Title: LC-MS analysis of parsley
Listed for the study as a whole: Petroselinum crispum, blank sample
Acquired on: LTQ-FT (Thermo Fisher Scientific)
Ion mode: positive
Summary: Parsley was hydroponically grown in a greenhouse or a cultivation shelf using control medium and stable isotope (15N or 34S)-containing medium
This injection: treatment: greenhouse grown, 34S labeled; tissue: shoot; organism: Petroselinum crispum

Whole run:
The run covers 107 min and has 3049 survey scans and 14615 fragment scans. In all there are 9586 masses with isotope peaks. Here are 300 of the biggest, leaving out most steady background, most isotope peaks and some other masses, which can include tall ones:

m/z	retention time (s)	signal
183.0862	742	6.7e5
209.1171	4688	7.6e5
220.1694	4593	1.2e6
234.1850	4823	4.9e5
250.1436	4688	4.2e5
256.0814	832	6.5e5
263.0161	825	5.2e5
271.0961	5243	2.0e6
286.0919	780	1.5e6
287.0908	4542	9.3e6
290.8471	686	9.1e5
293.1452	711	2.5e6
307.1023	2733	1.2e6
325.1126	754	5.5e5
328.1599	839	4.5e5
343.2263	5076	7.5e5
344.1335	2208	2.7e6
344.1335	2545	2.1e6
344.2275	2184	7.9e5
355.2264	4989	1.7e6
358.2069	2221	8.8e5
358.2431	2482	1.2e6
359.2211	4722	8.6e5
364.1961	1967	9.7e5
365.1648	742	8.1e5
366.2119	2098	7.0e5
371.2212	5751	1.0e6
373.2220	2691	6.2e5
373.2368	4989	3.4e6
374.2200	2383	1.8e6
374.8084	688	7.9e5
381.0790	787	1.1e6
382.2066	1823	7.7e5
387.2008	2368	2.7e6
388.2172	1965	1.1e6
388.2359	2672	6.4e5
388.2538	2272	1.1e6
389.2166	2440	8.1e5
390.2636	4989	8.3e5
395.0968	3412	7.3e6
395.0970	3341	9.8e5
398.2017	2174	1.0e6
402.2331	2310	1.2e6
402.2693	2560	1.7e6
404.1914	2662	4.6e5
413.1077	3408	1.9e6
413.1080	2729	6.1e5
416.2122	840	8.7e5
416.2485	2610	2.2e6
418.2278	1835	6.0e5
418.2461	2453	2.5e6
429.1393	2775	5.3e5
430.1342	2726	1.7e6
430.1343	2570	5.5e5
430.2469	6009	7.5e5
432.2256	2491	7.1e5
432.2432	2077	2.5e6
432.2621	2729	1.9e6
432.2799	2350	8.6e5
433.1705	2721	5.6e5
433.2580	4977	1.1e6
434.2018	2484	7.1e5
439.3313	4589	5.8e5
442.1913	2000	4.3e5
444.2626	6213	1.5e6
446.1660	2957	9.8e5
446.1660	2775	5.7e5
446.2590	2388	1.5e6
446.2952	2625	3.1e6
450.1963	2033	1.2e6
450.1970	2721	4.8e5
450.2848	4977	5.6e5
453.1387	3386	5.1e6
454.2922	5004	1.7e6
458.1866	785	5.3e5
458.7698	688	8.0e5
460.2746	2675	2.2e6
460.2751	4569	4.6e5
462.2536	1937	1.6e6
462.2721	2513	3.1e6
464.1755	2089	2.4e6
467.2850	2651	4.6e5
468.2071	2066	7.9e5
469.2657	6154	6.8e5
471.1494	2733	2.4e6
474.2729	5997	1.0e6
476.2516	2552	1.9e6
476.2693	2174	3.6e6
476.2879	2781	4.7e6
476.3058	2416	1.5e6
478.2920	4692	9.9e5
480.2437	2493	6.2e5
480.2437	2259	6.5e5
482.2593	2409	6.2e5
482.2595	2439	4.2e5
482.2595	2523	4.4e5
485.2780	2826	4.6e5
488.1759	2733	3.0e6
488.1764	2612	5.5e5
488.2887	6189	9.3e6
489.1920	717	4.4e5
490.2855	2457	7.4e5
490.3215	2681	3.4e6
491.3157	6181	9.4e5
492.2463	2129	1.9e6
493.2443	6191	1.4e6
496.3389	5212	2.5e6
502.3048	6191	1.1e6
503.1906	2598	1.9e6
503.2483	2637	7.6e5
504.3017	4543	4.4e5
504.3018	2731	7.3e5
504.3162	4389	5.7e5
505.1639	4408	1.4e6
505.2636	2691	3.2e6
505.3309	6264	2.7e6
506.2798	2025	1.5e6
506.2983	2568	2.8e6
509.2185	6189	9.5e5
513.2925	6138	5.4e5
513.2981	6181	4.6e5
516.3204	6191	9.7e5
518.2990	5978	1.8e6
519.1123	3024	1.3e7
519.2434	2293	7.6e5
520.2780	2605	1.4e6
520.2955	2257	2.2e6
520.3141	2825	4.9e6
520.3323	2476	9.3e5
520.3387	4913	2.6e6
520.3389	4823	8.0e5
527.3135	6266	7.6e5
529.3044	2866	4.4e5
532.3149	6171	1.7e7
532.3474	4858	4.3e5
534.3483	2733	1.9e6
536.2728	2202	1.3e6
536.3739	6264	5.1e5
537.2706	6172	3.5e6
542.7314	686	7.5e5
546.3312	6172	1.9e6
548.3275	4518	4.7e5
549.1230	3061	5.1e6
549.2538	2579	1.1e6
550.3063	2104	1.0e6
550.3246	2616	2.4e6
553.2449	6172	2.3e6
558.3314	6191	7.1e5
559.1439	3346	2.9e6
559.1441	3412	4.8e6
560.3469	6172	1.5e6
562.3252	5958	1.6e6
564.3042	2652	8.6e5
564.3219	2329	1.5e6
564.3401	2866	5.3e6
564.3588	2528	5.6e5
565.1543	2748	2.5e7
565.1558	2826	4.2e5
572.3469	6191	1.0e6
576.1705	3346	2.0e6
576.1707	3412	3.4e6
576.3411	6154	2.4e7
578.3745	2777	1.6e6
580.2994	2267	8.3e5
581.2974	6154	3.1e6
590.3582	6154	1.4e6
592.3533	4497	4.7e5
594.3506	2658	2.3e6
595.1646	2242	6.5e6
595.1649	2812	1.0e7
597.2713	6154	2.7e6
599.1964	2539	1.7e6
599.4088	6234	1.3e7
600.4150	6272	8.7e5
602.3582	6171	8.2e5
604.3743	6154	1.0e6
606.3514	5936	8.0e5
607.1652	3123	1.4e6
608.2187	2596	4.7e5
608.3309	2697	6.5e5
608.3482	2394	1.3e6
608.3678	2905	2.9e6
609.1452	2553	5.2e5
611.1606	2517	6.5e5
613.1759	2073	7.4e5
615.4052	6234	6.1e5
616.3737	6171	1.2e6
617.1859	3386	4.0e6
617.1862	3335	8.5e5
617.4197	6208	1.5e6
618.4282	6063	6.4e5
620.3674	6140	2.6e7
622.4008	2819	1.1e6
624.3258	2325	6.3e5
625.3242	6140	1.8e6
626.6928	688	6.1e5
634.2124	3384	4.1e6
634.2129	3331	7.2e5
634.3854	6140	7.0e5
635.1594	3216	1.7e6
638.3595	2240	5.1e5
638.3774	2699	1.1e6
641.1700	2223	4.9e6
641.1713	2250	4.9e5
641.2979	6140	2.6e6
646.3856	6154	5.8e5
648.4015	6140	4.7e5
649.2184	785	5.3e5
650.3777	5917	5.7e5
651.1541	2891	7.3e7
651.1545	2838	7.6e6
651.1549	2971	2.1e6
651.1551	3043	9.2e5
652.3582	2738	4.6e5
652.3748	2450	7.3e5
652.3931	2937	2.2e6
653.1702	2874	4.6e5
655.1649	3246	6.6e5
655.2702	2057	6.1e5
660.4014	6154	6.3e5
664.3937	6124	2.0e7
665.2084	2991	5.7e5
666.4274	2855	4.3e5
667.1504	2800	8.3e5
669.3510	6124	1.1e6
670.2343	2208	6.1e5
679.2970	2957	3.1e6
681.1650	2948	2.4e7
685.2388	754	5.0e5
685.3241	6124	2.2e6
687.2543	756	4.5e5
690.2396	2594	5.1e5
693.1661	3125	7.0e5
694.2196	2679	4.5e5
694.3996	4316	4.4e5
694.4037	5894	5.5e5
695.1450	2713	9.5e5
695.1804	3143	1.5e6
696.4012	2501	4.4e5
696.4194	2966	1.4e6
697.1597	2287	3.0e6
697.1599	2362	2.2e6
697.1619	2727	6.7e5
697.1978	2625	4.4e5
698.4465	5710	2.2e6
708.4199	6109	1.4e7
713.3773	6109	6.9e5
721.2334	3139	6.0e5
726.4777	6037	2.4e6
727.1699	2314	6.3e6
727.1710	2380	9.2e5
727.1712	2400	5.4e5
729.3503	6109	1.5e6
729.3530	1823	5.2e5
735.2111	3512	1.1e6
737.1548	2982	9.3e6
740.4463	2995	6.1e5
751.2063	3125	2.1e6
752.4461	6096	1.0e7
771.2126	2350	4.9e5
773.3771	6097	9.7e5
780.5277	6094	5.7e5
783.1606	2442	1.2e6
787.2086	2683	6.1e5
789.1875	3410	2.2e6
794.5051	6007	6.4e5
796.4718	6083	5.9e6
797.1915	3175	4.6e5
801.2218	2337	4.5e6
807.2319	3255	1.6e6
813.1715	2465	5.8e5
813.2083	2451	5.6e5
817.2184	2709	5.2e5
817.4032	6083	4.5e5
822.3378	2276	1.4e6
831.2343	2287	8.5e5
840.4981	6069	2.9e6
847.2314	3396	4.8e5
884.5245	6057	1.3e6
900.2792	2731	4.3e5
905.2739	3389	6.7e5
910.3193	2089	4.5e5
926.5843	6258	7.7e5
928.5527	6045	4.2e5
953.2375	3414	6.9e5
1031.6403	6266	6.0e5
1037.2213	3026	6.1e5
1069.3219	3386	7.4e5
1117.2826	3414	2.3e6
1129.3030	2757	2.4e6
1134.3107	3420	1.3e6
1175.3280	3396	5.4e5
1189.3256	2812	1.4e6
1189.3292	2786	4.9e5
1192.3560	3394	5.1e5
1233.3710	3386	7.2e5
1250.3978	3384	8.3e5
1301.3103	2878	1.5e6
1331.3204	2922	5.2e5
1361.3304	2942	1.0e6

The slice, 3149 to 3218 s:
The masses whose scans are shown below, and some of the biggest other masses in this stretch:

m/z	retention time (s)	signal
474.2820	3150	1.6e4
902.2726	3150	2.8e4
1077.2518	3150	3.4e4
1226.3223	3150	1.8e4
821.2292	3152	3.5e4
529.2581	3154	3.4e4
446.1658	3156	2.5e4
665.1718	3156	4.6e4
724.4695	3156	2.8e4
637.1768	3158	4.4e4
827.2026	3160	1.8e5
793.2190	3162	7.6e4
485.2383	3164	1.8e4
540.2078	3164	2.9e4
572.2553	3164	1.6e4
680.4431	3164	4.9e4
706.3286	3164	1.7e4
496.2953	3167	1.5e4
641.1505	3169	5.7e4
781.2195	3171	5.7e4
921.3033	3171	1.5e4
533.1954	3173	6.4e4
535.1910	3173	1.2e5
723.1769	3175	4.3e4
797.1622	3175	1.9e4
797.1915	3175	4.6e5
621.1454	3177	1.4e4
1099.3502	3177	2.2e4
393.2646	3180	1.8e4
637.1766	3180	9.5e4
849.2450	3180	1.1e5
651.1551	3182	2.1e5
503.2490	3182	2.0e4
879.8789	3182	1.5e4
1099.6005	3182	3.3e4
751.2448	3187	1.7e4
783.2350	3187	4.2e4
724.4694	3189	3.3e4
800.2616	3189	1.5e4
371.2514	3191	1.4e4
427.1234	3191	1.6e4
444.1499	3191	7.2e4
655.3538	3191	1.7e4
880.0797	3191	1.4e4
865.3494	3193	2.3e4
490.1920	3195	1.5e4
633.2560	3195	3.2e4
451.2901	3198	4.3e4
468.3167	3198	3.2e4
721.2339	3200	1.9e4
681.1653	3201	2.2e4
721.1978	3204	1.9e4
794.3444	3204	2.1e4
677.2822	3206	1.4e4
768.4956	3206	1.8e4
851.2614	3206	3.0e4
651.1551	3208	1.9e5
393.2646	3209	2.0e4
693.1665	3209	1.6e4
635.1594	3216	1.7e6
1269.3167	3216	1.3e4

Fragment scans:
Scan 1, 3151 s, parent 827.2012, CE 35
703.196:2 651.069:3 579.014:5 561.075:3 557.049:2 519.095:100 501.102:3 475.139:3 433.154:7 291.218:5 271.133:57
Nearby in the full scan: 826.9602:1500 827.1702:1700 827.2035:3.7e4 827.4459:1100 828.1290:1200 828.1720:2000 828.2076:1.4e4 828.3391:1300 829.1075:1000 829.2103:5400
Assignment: Ion formula C39H39O20+; adduct and structure open. This scan alone may not settle the call.

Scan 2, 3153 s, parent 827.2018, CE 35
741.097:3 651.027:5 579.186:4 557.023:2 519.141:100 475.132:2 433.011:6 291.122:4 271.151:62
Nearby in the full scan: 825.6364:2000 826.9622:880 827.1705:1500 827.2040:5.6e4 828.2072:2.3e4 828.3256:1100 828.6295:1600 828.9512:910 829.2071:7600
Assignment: Ion formula C39H39O20+; adduct and structure open. This scan alone may not settle the call.

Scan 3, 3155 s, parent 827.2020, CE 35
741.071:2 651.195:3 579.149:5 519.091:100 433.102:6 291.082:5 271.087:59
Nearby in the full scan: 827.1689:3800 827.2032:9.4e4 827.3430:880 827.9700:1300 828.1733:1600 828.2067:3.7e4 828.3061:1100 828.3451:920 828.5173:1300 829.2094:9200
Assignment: Ion C39H39O20+, likely [M+H]+ of C39H38O20; structure open. This scan alone may not settle the call.
Peak assignments:
  519.091: C27H19O11+
  579.149: C30H27O12+

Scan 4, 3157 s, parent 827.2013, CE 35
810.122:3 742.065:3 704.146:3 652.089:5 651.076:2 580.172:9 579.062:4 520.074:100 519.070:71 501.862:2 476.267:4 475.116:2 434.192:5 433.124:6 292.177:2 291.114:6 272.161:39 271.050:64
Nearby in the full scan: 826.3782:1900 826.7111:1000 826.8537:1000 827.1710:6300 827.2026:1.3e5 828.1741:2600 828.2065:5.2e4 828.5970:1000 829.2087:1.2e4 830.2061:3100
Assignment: Ion formula C39H39O20+; adduct and structure open. This scan alone may not settle the call.

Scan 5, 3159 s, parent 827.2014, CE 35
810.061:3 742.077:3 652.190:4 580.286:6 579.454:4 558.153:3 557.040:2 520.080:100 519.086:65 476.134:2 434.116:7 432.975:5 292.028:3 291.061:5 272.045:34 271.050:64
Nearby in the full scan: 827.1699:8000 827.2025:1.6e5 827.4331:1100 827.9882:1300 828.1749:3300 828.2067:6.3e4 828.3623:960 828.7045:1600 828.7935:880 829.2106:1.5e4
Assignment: Ion formula C39H39O20+; adduct and structure open. This scan alone may not settle the call.

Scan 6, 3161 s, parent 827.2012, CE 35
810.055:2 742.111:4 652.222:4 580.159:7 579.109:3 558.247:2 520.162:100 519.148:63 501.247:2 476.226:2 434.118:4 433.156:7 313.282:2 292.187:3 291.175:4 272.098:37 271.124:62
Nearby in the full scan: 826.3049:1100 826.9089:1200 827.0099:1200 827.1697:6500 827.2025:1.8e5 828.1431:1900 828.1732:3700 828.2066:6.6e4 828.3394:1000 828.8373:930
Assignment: Ion formula C39H39O20+; adduct and structure open. This scan alone may not settle the call.

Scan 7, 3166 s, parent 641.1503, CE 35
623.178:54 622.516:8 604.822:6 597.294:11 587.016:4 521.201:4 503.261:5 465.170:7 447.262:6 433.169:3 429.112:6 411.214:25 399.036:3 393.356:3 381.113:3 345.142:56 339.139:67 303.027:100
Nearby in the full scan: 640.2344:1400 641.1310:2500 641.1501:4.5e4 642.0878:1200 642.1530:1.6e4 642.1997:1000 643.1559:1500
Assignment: Formula candidates: C32H33O10S2+, score 0.41. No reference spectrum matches.

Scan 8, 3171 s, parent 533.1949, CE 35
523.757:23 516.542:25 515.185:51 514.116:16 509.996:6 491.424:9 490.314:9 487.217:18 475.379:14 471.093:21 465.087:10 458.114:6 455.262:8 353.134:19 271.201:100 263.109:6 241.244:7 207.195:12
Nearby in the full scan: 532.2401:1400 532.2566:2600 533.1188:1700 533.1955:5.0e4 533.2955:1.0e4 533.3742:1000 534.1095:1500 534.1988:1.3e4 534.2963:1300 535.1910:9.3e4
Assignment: Mass differences fit H2O to 515.185. Formula candidates: C26H33N2O8S+, score 0.15. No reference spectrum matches.

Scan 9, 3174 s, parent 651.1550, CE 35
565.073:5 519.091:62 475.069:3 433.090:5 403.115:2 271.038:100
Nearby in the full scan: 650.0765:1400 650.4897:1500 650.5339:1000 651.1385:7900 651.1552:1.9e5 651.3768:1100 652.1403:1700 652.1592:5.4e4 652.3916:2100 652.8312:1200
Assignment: Ion C29H31O17+, likely [M+H]+ of C29H30O17; structure open. This scan alone may not settle the call.
Peak assignments:
  519.091: C27H19O11+

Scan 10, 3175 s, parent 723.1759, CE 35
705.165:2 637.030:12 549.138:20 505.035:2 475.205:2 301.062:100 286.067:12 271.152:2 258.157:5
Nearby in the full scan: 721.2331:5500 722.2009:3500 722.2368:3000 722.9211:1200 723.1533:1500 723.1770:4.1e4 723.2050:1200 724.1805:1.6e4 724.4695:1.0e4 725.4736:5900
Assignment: Formula candidates: C37H31N4O10S+, score 0.13. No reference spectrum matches.

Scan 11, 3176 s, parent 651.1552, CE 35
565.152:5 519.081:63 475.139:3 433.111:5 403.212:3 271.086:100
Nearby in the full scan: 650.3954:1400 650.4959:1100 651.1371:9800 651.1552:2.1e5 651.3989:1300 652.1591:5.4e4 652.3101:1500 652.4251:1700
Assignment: Ion formula C29H31O17+; adduct and structure open. This scan alone may not settle the call. Much of the strong signal is not assigned to this ion.

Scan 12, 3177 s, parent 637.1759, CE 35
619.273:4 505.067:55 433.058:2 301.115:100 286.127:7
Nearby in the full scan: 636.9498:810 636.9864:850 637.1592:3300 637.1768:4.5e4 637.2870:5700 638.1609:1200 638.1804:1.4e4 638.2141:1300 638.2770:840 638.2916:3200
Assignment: Best ion formula, uncertain: C29H33O16+. This scan alone may not settle the call.

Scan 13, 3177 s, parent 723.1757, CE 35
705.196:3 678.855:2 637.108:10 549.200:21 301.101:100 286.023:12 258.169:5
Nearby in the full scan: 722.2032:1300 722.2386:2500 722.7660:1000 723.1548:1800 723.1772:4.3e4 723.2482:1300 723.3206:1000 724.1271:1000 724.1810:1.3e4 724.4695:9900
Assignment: Formula candidates: C37H31N4O10S+, score 0.09. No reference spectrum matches.

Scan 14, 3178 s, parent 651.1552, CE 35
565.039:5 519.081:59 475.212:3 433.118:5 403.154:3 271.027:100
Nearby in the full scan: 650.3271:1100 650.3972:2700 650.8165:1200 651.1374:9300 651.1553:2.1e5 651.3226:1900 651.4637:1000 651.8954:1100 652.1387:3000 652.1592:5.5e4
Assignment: Ion formula C29H31O17+; adduct and structure open. This scan alone may not settle the call.

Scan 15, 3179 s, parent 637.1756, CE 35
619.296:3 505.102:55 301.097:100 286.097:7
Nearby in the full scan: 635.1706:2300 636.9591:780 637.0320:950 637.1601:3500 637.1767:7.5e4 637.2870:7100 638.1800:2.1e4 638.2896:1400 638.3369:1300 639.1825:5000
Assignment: Ion formula C29H33O16+; adduct and structure open. This scan alone may not settle the call. Much of the strong signal is not assigned to this ion.

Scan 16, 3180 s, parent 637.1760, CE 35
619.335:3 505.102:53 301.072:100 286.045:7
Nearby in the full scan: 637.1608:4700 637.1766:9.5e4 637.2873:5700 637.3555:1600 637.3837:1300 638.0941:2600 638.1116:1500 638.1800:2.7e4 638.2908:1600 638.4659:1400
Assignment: Best ion formula, uncertain: C29H33O16+.
Possible structures for C29H32O16 [M+H]+ (probability):
  10% COc1ccc(-c2cc(=O)c3c(O)cc(OC4OC(COC(C)=O)C(O)C(O)C4OC4OCC(O)(CO)C4O)cc3o2)cc1O
  9% COc1cc(-c2cc(=O)c3c(O)cc(OC4OC(COC(C)=O)C(O)C(O)C4OC4OCC(O)(CO)C4O)cc3o2)ccc1O
  5% COc1ccc(-c2cc(=O)c3c(OC4OCC(O)(CO)C4O)cc(OC4OC(COC(C)=O)C(O)C(O)C4O)cc3o2)cc1O
  76% not listed
Peak assignments:
  301.072: C16H13O6+

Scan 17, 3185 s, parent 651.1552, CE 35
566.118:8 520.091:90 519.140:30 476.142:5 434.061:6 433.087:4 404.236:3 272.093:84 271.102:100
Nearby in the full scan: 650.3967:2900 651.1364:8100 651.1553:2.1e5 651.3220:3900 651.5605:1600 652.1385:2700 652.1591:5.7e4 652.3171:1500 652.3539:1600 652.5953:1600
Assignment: Ion formula C29H31O17+; adduct and structure open. This scan alone may not settle the call. Much of the strong signal is not assigned to this ion.

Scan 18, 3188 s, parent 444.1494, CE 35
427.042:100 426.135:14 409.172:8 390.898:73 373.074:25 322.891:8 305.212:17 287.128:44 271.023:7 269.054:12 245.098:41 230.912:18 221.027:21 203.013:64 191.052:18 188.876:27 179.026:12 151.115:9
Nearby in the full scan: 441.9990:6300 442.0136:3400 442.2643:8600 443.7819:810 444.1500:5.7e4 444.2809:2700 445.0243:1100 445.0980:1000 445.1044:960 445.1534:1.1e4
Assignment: Ion formula C19H26NO11+; adduct and structure open. This scan alone may not settle the call. Much of the strong signal is not assigned to this ion.

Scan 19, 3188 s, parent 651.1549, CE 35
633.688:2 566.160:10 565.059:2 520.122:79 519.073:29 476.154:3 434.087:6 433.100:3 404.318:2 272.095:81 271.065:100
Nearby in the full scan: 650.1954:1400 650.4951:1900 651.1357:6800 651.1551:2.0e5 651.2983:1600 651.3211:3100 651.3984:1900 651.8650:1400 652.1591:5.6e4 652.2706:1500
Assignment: Ion formula C29H31O17+; adduct and structure open. This scan alone may not settle the call.
Peak assignments:
  271.065: C8H15O10+
  520.122: C24H24O13+•

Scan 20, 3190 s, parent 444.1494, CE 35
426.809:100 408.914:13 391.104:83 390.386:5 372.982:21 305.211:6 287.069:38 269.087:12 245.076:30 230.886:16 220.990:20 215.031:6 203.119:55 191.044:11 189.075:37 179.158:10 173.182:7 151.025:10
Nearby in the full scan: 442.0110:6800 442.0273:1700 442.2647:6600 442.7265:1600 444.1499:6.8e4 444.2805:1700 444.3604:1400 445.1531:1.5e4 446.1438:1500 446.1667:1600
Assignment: Ion formula C19H26NO11+; adduct and structure open. This scan alone may not settle the call. Much of the strong signal is not assigned to this ion.

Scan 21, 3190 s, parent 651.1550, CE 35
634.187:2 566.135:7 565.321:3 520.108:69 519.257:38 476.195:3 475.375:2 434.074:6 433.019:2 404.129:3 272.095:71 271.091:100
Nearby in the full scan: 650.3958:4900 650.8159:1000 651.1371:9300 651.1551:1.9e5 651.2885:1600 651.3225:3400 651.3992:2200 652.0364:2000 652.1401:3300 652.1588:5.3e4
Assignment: Ion formula C29H31O17+; adduct and structure open. This scan alone may not settle the call. Much of the strong signal is not assigned to this ion.

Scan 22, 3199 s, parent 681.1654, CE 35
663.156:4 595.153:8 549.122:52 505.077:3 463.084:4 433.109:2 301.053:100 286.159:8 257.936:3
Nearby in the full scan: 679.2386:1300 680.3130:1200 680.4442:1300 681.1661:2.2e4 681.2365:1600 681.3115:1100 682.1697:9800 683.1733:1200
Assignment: Best ion formula, uncertain: C30H33O18+. This scan alone may not settle the call.

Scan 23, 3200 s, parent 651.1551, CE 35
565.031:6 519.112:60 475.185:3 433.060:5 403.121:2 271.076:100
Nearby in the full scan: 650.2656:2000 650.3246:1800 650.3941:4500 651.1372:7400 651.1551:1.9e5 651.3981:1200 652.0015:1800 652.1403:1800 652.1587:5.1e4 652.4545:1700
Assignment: Ion formula C29H31O17+; adduct and structure open. This scan alone may not settle the call.
Peak assignments:
  271.076: C19H11O2+
  433.060: C16H17O14+
  519.112: C24H23O13+ (C5H8O4 lost)

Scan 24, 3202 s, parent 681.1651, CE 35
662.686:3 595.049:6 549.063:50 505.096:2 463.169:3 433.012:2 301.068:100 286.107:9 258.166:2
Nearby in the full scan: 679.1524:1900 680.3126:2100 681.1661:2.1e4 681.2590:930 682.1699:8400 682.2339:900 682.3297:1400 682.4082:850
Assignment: Best ion formula, uncertain: C30H33O18+. This scan alone may not settle the call.

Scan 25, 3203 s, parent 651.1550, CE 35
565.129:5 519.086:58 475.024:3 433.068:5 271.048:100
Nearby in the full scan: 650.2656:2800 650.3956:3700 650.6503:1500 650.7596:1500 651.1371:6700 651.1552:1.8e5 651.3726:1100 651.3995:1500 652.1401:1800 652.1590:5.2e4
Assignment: Ion formula C29H31O17+; adduct and structure open. This scan alone may not settle the call.

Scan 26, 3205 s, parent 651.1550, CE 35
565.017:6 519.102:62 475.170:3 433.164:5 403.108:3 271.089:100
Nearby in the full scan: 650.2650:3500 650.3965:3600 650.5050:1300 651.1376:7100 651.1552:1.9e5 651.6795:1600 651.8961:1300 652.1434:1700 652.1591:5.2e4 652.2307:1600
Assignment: Ion formula C29H31O17+; adduct and structure open. This scan alone may not settle the call. Much of the strong signal is not assigned to this ion.

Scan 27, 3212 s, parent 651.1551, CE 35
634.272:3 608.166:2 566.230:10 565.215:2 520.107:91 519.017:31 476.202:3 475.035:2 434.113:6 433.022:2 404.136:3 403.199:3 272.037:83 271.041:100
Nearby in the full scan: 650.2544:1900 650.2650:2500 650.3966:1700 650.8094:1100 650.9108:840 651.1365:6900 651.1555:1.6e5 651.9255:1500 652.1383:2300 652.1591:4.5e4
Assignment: Ion formula C29H31O17+; adduct and structure open. This scan alone may not settle the call.
Peak assignments:
  520.107: C20H24O16+•

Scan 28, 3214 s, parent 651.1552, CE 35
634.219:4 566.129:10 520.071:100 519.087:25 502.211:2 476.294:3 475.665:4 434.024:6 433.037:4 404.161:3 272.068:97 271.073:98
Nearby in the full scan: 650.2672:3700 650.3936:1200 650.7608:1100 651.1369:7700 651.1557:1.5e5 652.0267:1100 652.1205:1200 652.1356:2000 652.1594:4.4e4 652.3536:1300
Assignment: Ion formula C29H31O17+; adduct and structure open. This scan alone may not settle the call.
Peak assignments:
  272.068: C15H12O5+•
  520.071: C19H20O17+•

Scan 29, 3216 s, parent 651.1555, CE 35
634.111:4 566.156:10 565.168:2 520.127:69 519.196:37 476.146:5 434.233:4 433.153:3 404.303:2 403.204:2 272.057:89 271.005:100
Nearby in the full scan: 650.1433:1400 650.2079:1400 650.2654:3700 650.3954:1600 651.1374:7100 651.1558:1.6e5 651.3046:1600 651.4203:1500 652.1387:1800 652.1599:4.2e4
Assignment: Ion formula C29H31O17+; adduct and structure open. This scan alone may not settle the call. Much of the strong signal is not assigned to this ion.

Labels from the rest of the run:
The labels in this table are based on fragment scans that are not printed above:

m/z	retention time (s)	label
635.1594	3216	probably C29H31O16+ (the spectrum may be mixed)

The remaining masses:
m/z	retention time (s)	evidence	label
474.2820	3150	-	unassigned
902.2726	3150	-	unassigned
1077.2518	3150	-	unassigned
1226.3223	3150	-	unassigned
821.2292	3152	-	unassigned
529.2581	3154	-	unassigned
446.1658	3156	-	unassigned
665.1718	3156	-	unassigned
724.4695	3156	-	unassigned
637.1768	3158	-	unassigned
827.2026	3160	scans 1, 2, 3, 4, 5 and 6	probably C39H38O20 [M+H]+
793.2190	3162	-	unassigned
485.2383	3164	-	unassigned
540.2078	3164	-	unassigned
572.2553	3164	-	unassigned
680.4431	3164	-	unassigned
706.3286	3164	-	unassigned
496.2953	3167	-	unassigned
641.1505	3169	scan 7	unassigned
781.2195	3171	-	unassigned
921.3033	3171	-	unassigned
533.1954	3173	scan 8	unassigned
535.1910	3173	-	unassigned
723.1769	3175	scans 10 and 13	unassigned
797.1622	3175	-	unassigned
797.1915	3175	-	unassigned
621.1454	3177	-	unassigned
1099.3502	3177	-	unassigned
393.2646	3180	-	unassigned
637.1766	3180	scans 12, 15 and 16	tentatively C29H33O16+
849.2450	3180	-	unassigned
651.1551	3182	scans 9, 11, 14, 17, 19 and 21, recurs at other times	probably C29H30O17 [M+H]+ (perhaps background, or a peak's tail)
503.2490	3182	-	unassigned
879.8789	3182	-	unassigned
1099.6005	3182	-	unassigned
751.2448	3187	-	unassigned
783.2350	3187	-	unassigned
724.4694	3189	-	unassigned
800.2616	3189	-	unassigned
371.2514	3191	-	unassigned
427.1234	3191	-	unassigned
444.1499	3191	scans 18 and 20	probably C19H26NO11+ (the spectrum may be mixed)
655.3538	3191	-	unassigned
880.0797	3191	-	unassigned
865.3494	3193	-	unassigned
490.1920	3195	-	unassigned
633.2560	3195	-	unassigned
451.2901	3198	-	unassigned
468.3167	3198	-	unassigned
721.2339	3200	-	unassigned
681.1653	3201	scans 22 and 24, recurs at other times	tentatively C30H33O18+ (perhaps background, or a peak's tail)
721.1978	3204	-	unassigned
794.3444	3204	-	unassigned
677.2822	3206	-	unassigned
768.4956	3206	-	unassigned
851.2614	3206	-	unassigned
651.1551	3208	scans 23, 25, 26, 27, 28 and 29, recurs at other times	probably C29H31O17+ (perhaps background, or a peak's tail)
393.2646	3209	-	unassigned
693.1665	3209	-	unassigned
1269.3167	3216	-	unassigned